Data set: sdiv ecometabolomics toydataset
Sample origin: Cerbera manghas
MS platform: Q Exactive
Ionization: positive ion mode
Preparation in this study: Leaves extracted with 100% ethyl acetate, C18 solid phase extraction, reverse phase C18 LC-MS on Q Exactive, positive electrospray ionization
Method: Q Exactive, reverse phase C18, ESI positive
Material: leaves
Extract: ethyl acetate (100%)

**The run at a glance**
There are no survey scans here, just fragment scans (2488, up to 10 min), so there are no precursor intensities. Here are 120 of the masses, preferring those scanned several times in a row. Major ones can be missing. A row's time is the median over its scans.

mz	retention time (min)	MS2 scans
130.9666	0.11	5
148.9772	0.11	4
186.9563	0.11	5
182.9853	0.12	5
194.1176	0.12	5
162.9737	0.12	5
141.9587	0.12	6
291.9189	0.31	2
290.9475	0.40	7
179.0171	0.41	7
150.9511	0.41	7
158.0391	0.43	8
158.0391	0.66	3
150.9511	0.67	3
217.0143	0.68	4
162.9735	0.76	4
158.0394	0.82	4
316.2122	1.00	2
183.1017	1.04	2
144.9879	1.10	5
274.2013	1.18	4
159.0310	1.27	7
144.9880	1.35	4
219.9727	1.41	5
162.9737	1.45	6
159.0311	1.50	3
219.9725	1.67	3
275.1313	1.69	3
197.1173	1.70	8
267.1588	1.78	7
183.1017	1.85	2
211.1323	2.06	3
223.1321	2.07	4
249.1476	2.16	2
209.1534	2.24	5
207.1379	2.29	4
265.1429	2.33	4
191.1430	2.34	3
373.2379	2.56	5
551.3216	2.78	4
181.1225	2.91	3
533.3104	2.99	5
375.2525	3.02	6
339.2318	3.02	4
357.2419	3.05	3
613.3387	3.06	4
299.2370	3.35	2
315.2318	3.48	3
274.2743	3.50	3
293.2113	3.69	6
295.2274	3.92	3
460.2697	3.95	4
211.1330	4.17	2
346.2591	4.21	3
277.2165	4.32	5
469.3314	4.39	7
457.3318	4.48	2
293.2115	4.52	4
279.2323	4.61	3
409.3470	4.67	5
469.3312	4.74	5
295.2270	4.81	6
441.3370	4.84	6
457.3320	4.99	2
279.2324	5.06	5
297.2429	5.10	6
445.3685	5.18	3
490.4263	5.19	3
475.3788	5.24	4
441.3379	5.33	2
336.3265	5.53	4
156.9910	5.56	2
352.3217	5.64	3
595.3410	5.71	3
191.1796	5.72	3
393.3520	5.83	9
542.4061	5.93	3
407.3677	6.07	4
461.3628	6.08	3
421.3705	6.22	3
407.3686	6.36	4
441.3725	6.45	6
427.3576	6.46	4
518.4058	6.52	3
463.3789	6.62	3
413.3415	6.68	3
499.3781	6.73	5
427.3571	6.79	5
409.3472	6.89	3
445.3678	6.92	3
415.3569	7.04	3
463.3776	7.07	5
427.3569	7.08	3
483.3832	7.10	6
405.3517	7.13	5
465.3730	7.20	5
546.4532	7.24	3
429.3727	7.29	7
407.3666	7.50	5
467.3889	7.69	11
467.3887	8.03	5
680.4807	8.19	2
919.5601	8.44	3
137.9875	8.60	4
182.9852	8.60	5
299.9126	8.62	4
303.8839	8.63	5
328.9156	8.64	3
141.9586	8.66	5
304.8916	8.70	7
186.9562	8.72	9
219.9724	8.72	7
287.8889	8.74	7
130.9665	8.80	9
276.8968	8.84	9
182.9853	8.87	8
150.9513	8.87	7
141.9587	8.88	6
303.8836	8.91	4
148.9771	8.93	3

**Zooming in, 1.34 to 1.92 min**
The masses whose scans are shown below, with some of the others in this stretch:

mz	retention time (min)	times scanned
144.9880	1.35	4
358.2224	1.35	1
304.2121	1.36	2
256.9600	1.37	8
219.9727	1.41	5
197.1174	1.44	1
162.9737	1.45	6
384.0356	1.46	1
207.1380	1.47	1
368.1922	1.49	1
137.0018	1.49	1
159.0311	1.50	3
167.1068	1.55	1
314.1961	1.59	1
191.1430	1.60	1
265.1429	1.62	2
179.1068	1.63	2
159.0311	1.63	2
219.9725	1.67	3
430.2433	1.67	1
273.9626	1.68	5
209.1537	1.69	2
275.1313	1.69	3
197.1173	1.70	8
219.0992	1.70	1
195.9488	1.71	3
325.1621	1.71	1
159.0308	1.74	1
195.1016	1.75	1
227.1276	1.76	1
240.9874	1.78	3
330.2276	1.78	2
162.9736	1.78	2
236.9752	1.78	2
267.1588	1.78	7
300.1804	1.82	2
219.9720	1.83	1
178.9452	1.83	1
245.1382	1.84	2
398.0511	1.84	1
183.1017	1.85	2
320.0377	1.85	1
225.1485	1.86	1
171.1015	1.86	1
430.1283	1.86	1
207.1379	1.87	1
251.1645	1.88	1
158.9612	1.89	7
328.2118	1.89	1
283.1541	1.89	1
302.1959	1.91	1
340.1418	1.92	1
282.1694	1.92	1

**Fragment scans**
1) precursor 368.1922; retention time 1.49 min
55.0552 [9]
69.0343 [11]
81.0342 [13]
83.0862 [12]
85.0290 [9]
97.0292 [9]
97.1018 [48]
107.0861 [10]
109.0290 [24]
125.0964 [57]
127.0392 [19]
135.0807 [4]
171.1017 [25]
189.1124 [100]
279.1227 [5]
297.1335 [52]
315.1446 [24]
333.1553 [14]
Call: C15H30NO9+; most likely C15H26O9 as [M+NH4]+. No structure assigned.
Peaks:
- 333.1553 C15H25O8+ (H2O + NH3 lost)
- 315.1446 C15H23O7+ (2 H2O + NH3 lost)
- 297.1335 C15H21O6+
- 279.1227 C15H19O5+
- 189.1124 C9H17O4+
- 171.1017 C9H15O3+
- 135.0807 C9H11O+
- 127.0392 C6H7O3+
- 125.0964 C8H13O+
- 109.0290 C6H5O2+
- 107.0861 C8H11+
- 97.1018 C7H13+
- 97.0292 C5H5O2+
- 85.0290 C4H5O2+
- 83.0862 C6H11+
- 81.0342 C5H5O+
- 69.0343 C4H5O+
- 55.0552 C4H7+
Ranked candidates for C15H26O9 [M+NH4]+:
- AzAG, O=C(O)CCCCCCCC(=O)OC1OC(CO)C(O)C(O)C1O 0.18
- something else 0.82

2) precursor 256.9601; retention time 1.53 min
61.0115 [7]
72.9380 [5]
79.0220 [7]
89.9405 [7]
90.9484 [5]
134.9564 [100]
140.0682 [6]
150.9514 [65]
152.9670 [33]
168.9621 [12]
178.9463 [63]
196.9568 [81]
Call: Likely inorganic or metal-containing ion.

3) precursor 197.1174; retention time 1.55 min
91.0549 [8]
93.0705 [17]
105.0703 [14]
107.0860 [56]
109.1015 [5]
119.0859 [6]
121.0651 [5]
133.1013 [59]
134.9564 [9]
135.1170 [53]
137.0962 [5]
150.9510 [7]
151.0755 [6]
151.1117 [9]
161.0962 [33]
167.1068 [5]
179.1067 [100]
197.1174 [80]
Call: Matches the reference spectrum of Loliolide. Formula C11H16O3, ion [M+H]+, structure CC1(C)CC(O)CC2(C)OC(=O)C=C12.
Peaks:
- 197.1174 C11H17O3+ precursor
- 179.1067 C11H15O2+ (H2O lost)
- 161.0962 C11H13O+ (2 H2O lost)
- 151.1117 C10H15O+ (CH2O2 lost)
- 151.0755 C9H11O2+ (C2H6O lost)
- 137.0962 C9H13O+ (C2H4O2 lost)
- 121.0651 C8H9O+ (C3H8O2 lost)
- 119.0859 C9H11+ (C2H6O3 lost)
- 109.1015 C8H13+ (C3H4O3 lost)
- 107.0860 C8H11+ (C3H6O3 lost)
- 105.0703 C8H9+ (C3H8O3 lost)
- 93.0705 C7H9+
- 91.0549 C7H7+

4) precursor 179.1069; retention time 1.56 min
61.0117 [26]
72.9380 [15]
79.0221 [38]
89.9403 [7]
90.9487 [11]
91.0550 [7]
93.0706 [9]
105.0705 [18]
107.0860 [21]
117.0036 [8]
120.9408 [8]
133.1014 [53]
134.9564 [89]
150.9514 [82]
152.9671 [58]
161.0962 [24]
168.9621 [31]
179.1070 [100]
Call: Comes out with scan 3, and together they fit one molecule, C11H16O3, as [M+H]+ there and [M+H-H2O]+ here. That would make the ion C11H15O2+.

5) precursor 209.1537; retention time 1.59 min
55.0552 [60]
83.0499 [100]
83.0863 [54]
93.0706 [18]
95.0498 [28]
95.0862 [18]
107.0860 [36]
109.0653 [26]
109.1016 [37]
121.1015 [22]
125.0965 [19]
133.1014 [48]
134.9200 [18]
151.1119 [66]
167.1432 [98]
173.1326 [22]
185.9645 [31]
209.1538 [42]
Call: The ion is C13H21O2+.
Peaks:
- 209.1538 C13H21O2+ precursor
- 173.1326 C13H17+ (2 H2O lost)
- 167.1432 C11H19O+ (C2H2O lost)
- 151.1119 C10H15O+ (C3H6O lost)
- 125.0965 C8H13O+ (C5H8O lost)
- 109.1016 C8H13+
- 109.0653 C7H9O+
- 107.0860 C8H11+
- 95.0862 C7H11+
- 95.0498 C6H7O+
- 93.0706 C7H9+
- 83.0863 C6H11+
- 83.0499 C5H7O+
- 55.0552 C4H7+

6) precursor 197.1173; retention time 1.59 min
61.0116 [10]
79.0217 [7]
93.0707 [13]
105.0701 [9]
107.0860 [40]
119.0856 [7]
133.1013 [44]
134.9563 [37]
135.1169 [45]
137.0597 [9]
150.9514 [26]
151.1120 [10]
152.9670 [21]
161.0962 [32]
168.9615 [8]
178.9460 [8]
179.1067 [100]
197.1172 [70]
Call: C11H16O3, [M+H]+: Loliolide or an isomer (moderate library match). CC1(C)CC(O)CC2(C)OC(=O)C=C12.
Peaks:
- 197.1172 C11H17O3+ precursor
- 179.1067 C11H15O2+ (H2O lost)
- 161.0962 C11H13O+ (2 H2O lost)
- 151.1120 C10H15O+ (CH2O2 lost)
- 137.0597 C8H9O2+ (C3H8O lost)
- 119.0856 C9H11+ (C2H6O3 lost)
- 107.0860 C8H11+ (C3H6O3 lost)
- 105.0701 C8H9+ (C3H8O3 lost)
- 93.0707 C7H9+

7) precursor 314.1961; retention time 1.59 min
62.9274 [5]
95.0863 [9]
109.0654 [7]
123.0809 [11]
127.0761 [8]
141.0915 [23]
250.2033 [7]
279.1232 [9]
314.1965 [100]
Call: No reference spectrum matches. Ranked ion formulas (unconfirmed): C16H28NO5+, score 0.70. Top candidate: [M+H]+ of C16H27NO5. Under C16H28NO5+: fragments: 141.0915 C8H13O2+, 127.0761 C7H11O2+, 123.0809 C8H11O+, 109.0654 C7H9O+, 95.0863 C7H11+.

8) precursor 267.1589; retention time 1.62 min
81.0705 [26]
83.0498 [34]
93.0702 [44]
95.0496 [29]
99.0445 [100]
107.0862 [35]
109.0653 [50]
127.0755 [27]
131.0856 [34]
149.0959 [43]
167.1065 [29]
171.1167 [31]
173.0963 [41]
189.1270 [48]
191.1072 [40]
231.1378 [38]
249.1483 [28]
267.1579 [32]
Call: The ion is C15H23O4+.
Peaks:
- 267.1579 C15H23O4+ precursor
- 249.1483 C15H21O3+ (H2O lost)
- 231.1378 C15H19O2+ (2 H2O lost)
- 191.1072 C12H15O2+ (C3H8O2 lost)
- 189.1270 C13H17O+ (C2H6O3 lost)
- 173.0963 C12H13O+
- 171.1167 C13H15+
- 167.1065 C10H15O2+
- 149.0959 C10H13O+
- 131.0856 C10H11+
- 127.0755 C7H11O2+
- 109.0653 C7H9O+
- 107.0862 C8H11+
- 99.0445 C5H7O2+
- 95.0496 C6H7O+
- 93.0702 C7H9+
- 83.0498 C5H7O+
- 81.0705 C6H9+

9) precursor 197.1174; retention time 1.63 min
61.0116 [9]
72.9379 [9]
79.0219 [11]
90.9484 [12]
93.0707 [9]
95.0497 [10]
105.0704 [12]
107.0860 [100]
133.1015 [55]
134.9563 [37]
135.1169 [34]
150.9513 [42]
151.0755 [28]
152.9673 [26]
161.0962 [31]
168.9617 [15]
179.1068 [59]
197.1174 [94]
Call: C11H16O3, [M+H]+: Loliolide or an isomer (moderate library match). CC1(C)CC(O)CC2(C)OC(=O)C=C12. Class: Organoheterocyclic compounds / Benzofurans.
Peaks:
- 197.1174 C11H17O3+ precursor
- 179.1068 C11H15O2+ (H2O lost)
- 161.0962 C11H13O+ (2 H2O lost)
- 151.0755 C9H11O2+ (C2H6O lost)
- 107.0860 C8H11+ (C3H6O3 lost)
- 105.0704 C8H9+ (C3H8O3 lost)
- 95.0497 C6H7O+
- 93.0707 C7H9+

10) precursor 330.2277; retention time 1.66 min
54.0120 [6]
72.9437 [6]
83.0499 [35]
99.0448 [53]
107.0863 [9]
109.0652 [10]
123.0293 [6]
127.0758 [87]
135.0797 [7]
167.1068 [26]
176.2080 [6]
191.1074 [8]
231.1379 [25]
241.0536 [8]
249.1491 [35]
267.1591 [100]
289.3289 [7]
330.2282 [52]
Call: C17H32NO5+; most likely C17H28O5 as [M+NH4]+. No structure assigned.
Peaks:
- 330.2282 C17H32NO5+ precursor
- 267.1591 C15H23O4+
- 249.1491 C15H21O3+
- 231.1379 C15H19O2+
- 167.1068 C10H15O2+
- 127.0758 C7H11O2+
- 123.0293 C3H7O5+
- 109.0652 C7H9O+
- 107.0863 C8H11+
- 99.0448 C5H7O2+
- 83.0499 C5H7O+
Ranked candidates for C17H28O5 [M+NH4]+:
- Arteether, CCOC1OC2OC3(C)CCC4C(C)CCC(C1C)C24OO3 0.22
- something else 0.78

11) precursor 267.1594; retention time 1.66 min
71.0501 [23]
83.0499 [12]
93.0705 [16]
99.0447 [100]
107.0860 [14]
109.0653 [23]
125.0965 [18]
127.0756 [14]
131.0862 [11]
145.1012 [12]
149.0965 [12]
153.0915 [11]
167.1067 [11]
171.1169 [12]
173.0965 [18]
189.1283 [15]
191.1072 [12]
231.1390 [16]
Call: The ion is C15H23O4+.
Peaks:
- 231.1390 C15H19O2+ (2 H2O lost)
- 191.1072 C12H15O2+ (C3H8O2 lost)
- 189.1283 C13H17O+ (C2H6O3 lost)
- 173.0965 C12H13O+
- 171.1169 C13H15+
- 167.1067 C10H15O2+
- 153.0915 C9H13O2+
- 149.0965 C10H13O+
- 131.0862 C10H11+
- 127.0756 C7H11O2+
- 125.0965 C8H13O+
- 109.0653 C7H9O+
- 107.0860 C8H11+
- 99.0447 C5H7O2+
- 93.0705 C7H9+
- 83.0499 C5H7O+
- 71.0501 C4H7O+

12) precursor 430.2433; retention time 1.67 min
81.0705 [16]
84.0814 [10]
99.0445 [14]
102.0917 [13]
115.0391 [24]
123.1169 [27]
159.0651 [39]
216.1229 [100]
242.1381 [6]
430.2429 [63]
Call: [M+H]+ of C21H35NO8, probably COC(=O)CCC(=O)OCCN1C(C)(C)CC(OC(=O)CCC(=O)OC)CC1(C)C. Likely class: Carboxylic acids and derivatives.
Peaks:
- 430.2429 C21H36NO8+ precursor
- 242.1381 C12H20NO4+
- 216.1229 C10H18NO4+
- 159.0651 C7H11O4+ from *CCOC(=O)CCC(=O)OC
- 123.1169 C9H15+
- 115.0391 C5H7O3+ from *C(=O)CCC(=O)OC
- 102.0917 C5H12NO+
- 99.0445 C5H7O2+
- 84.0814 C5H10N+ tetrahydropyridinium (piperidine type)
- 81.0705 C6H9+
Ranked candidates for C21H35NO8 [M+H]+:
- COC(=O)CCC(=O)OCCN1C(C)(C)CC(OC(=O)CCC(=O)OC)CC1(C)C 0.77
- something else 0.23

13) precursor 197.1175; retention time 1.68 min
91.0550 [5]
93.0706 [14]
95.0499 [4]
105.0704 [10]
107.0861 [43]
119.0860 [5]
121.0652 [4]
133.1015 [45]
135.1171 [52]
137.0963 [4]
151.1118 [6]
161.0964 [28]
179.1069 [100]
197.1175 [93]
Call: [M+H]+, C11H16O3, CC1(C)CC(O)CC2(C)OC(=O)C=C12, Loliolide [level 2] Regioisomers cannot be ruled out by MS2.
Peaks:
- 197.1175 C11H17O3+ precursor
- 179.1069 C11H15O2+ (H2O lost)
- 161.0964 C11H13O+ (2 H2O lost)
- 151.1118 C10H15O+ (CH2O2 lost)
- 137.0963 C9H13O+ (C2H4O2 lost)
- 121.0652 C8H9O+ (C3H8O2 lost)
- 119.0860 C9H11+ (C2H6O3 lost)
- 107.0861 C8H11+ (C3H6O3 lost)
- 105.0704 C8H9+ (C3H8O3 lost)
- 95.0499 C6H7O+
- 93.0706 C7H9+
- 91.0550 C7H7+

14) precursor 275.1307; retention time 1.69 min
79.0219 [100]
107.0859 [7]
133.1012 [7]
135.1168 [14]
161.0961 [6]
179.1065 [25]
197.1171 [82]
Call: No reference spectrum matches. Ranked ion formulas (unconfirmed): C13H23O4S+, score 0.78. Top candidate: [M+H]+ of C13H22O4S. Under C13H23O4S+: fragments: 197.1171 C11H17O3+, 179.1065 C11H15O2+, 161.0961 C11H13O+, 107.0859 C8H11+, 79.0219 C2H7OS+.

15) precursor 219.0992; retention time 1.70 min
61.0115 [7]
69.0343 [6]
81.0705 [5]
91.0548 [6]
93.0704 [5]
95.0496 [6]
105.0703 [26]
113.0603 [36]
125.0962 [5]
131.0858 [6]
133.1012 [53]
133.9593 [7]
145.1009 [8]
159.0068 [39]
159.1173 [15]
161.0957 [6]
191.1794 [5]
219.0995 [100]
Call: Elutes with scan 3, and the two masses fit one molecule, C11H16O3, as [M+H]+ there and [M+Na]+ here. The ion is then C11H16NaO3+.
Peaks:
- 219.0995 C11H16NaO3+ precursor
- 161.0957 C11H13O+
- 131.0858 C10H11+
- 125.0962 C8H13O+ (C3H3NaO2 lost)
- 113.0603 C6H9O2+
- 105.0703 C8H9+
- 95.0496 C6H7O+
- 93.0704 C7H9+
- 91.0548 C7H7+
- 81.0705 C6H9+
- 69.0343 C4H5O+
Ranked candidates for C11H16O3 [M+Na]+:
- Loliolide, CC1(C)CC(O)CC2(C)OC(=O)C=C12 0.13
- something else 0.87

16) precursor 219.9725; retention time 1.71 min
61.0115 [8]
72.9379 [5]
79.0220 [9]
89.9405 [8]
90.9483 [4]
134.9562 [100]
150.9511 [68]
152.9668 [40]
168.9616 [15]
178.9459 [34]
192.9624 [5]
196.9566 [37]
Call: Likely inorganic or metal-containing ion.

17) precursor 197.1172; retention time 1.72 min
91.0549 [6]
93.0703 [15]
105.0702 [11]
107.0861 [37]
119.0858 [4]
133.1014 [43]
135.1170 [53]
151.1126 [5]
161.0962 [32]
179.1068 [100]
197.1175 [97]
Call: Level 2: Loliolide | C11H16O3 | [M+H]+ | CC1(C)CC(O)CC2(C)OC(=O)C=C12.
Peaks:
- 197.1175 C11H17O3+ precursor
- 179.1068 C11H15O2+ (H2O lost)
- 161.0962 C11H13O+ (2 H2O lost)
- 151.1126 C10H15O+ (CH2O2 lost)
- 119.0858 C9H11+ (C2H6O3 lost)
- 107.0861 C8H11+ (C3H6O3 lost)
- 105.0702 C8H9+ (C3H8O3 lost)
- 93.0703 C7H9+
- 91.0549 C7H7+

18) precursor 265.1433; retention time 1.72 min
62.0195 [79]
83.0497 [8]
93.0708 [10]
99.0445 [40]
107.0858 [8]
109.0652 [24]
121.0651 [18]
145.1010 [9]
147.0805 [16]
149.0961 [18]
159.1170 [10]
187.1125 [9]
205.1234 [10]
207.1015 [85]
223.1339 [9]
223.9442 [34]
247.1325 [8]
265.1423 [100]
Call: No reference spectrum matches. Formula: undetermined. Precursor loses C2H2O to 223.1339, C2H4O2 to 205.1234. Fragments with one fitting formula: 159.1170 C12H15+, 107.0858 C8H11+, 93.0708 C7H9+.

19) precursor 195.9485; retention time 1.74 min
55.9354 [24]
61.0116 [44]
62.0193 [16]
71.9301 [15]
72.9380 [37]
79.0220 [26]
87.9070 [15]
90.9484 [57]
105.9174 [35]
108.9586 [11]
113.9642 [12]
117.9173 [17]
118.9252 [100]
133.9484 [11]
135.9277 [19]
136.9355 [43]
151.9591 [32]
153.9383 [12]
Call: Likely inorganic or metal-containing ion.

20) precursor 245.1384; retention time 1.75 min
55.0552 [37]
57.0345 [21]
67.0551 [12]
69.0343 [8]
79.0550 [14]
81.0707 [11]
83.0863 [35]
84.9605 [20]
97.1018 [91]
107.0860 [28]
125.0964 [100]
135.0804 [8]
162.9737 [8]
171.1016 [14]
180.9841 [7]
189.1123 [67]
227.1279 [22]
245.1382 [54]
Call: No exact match. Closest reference: Diethyl 2-methyl-3-oxosuccinate, CCOC(=O)C(=O)C(C)C(=O)OCC ([M+H]+ 203.0914), shifted by +42.0470 (+C3H6). Formula C12H20O5, [M+H]+. The scaffold is a hypothesis.
Peaks:
- 245.1382 C12H21O5+ precursor
- 189.1123 C9H17O4+ (C3H4O lost)
- 171.1016 C9H15O3+ (C3H6O2 lost)
- 135.0804 C9H11O+
- 125.0964 C8H13O+
- 107.0860 C8H11+
- 97.1018 C7H13+
- 83.0863 C6H11+
- 81.0707 C6H9+
- 79.0550 C6H7+
- 69.0343 C4H5O+
- 67.0551 C5H7+
- 57.0345 C3H5O+
- 55.0552 C4H7+

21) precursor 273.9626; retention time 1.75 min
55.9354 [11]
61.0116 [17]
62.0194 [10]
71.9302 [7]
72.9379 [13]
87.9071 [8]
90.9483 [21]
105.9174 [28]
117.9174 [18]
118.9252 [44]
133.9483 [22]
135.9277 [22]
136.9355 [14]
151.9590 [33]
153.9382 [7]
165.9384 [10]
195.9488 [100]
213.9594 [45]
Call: Likely inorganic or metal-containing ion.

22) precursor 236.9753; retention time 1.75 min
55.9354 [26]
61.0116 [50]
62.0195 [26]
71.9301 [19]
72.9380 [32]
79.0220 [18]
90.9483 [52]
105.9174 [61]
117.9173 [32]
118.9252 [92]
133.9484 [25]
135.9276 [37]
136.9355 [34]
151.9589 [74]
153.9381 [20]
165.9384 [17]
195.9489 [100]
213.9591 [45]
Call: Likely inorganic or metal-containing ion.

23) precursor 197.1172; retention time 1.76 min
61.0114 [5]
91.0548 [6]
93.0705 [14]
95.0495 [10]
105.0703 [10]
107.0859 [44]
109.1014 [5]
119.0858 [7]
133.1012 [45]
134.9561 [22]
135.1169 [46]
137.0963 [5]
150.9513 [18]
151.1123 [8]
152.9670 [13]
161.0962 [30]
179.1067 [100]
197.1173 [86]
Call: Level 2: Loliolide | C11H16O3 | [M+H]+ | CC1(C)CC(O)CC2(C)OC(=O)C=C12. (Benzofurans).
Peaks:
- 197.1173 C11H17O3+ precursor
- 179.1067 C11H15O2+ (H2O lost)
- 161.0962 C11H13O+ (2 H2O lost)
- 151.1123 C10H15O+ (CH2O2 lost)
- 137.0963 C9H13O+ (C2H4O2 lost)
- 119.0858 C9H11+ (C2H6O3 lost)
- 109.1014 C8H13+ (C3H4O3 lost)
- 107.0859 C8H11+ (C3H6O3 lost)
- 105.0703 C8H9+ (C3H8O3 lost)
- 95.0495 C6H7O+
- 93.0705 C7H9+
- 91.0548 C7H7+

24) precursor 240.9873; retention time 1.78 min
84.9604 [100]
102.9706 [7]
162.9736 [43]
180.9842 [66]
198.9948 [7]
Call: Likely inorganic or metal-containing ion.

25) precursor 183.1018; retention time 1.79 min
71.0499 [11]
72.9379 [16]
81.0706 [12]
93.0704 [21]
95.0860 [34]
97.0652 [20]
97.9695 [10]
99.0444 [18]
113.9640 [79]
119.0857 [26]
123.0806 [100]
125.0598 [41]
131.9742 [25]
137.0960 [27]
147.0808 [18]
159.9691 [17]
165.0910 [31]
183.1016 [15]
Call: The ion is C10H15O3+.
Peaks:
- 183.1016 C10H15O3+ precursor
- 165.0910 C10H13O2+ (H2O lost)
- 147.0808 C10H11O+ (2 H2O lost)
- 137.0960 C9H13O+ (CH2O2 lost)
- 125.0598 C7H9O2+ (C3H6O lost)
- 123.0806 C8H11O+ (C2H4O2 lost)
- 119.0857 C9H11+ (CH2O2 + H2O lost)
- 99.0444 C5H7O2+ (C5H8O lost)
- 97.0652 C6H9O+ (C4H6O2 lost)
- 95.0860 C7H11+ (C3H4O3 lost)
- 93.0704 C7H9+ (C3H6O3 lost)
- 81.0706 C6H9+
- 71.0499 C4H7O+

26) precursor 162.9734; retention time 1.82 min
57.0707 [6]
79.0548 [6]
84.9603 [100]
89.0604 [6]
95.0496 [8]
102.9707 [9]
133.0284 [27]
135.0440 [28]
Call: Probably not a sample metabolite as such: calcium adduct ion, CaC3H7O3S+.

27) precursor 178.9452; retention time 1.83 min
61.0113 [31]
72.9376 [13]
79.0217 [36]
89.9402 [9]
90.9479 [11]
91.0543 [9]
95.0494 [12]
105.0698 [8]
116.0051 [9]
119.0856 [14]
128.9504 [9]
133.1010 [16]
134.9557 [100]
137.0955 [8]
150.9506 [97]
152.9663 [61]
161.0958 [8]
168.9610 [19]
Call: Likely inorganic or metal-containing ion.

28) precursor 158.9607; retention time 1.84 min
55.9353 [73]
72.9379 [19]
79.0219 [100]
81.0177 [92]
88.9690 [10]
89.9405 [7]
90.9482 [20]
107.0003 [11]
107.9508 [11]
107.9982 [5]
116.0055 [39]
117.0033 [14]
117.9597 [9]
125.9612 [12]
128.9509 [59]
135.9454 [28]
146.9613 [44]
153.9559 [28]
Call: Likely inorganic or metal-containing ion.

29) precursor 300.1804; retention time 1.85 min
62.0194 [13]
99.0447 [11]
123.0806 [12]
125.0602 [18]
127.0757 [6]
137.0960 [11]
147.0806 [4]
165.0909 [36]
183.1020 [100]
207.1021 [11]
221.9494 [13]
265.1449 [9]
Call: C15H26NO5+; most likely C15H22O5 as [M+NH4]+. No structure assigned.
Peaks:
- 265.1449 C15H21O4+ (H2O + NH3 lost)
- 207.1021 C12H15O3+
- 183.1020 C10H15O3+
- 165.0909 C10H13O2+
- 147.0806 C10H11O+
- 137.0960 C9H13O+
- 127.0757 C7H11O2+
- 125.0602 C7H9O2+
- 123.0806 C8H11O+
- 99.0447 C5H7O2+

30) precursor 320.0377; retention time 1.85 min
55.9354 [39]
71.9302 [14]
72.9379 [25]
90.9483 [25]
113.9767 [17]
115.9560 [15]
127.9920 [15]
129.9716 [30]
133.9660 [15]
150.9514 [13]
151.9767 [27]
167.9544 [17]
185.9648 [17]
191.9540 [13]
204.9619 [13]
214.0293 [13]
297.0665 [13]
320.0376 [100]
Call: Likely inorganic or metal-containing ion.

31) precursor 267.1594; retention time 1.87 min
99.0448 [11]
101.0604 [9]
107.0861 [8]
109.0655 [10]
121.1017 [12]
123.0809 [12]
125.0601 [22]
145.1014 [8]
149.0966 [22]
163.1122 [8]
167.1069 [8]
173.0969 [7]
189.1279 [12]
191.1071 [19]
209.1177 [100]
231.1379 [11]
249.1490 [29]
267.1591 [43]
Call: The ion is C15H23O4+.
Peaks:
- 267.1591 C15H23O4+ precursor
- 249.1490 C15H21O3+ (H2O lost)
- 231.1379 C15H19O2+ (2 H2O lost)
- 209.1177 C12H17O3+ (C3H6O lost)
- 191.1071 C12H15O2+ (C3H8O2 lost)
- 189.1279 C13H17O+ (C2H6O3 lost)
- 173.0969 C12H13O+
- 167.1069 C10H15O2+
- 163.1122 C11H15O+
- 149.0966 C10H13O+
- 125.0601 C7H9O2+
- 123.0809 C8H11O+
- 109.0655 C7H9O+
- 107.0861 C8H11+
- 101.0604 C5H9O2+
- 99.0448 C5H7O2+

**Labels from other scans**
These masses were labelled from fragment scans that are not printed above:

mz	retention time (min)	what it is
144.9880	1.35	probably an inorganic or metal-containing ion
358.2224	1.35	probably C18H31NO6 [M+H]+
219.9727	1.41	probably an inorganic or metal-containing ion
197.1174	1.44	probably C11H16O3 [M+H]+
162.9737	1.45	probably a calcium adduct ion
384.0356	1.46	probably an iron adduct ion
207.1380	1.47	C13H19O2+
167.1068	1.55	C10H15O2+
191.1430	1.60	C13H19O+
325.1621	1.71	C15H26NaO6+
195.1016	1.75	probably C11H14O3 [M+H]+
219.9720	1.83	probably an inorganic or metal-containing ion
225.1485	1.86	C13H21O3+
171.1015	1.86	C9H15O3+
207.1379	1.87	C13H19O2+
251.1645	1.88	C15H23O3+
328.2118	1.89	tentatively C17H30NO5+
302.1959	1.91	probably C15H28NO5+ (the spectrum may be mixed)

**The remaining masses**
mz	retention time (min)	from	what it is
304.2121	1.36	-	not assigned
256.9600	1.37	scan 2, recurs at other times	probably an inorganic or metal-containing ion (perhaps background, or a peak's tail)
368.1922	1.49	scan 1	probably C15H26O9 [M+NH4]+
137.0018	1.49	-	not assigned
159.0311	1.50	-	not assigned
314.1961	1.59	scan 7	not assigned
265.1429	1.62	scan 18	not assigned
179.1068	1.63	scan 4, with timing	probably [M+H-H2O]+ of the molecule that gives 197.1173 (putatively Loliolide)
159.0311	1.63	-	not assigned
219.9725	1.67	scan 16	probably an inorganic or metal-containing ion
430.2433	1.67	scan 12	likely COC(=O)CCC(=O)OCCN1C(C)(C)CC(OC(=O)CCC(=O)OC)CC1(C)C, C21H35NO8 [M+H]+, usually a lab contaminant
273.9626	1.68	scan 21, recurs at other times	probably an inorganic or metal-containing ion (perhaps background, or a peak's tail)
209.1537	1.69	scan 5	C13H21O2+
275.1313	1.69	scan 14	not assigned
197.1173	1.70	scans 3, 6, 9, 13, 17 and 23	putatively Loliolide, C11H16O3 [M+H]+
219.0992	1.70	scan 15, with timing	probably [M+Na]+ of the molecule that gives 197.1173 (putatively Loliolide)
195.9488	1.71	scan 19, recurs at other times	probably an inorganic or metal-containing ion (perhaps background, or a peak's tail)
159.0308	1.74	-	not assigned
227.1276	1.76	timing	probably [M+H-H2O]+ of the molecule that gives 245.1382 (C12H20O5)
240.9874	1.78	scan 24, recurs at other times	probably an inorganic or metal-containing ion (perhaps background, or a peak's tail)
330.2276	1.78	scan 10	probably C17H28O5 [M+NH4]+
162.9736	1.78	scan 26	probably a calcium adduct ion
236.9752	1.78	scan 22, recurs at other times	probably an inorganic or metal-containing ion (perhaps background, or a peak's tail)
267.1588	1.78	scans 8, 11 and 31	C15H23O4+
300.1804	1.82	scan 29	probably C15H22O5 [M+NH4]+
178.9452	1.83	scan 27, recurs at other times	probably an inorganic or metal-containing ion (perhaps background, or a peak's tail)
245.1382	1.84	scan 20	probably C12H20O5 [M+H]+
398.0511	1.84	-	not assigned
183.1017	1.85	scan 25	C10H15O3+
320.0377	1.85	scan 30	probably an inorganic or metal-containing ion
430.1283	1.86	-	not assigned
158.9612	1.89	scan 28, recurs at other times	probably an inorganic or metal-containing ion (perhaps background, or a peak's tail)
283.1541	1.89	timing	probably [M+H]+ of the molecule that gives 300.1804 (C15H22O5)
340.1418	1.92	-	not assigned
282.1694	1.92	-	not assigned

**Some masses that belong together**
- At 1.70 min, 3 masses probably come from one molecule, putatively Loliolide (C11H16O3): 197.1173 [M+H]+, 219.0992 [M+Na]+ and 179.1068 [M+H-H2O]+.
- At 1.82 min, 2 masses probably come from one molecule, C15H22O5: 300.1804 [M+NH4]+ and 283.1541 [M+H]+.
- At 1.84 min, 2 masses probably come from one molecule, C12H20O5: 245.1382 [M+H]+ and 227.1276 [M+H-H2O]+.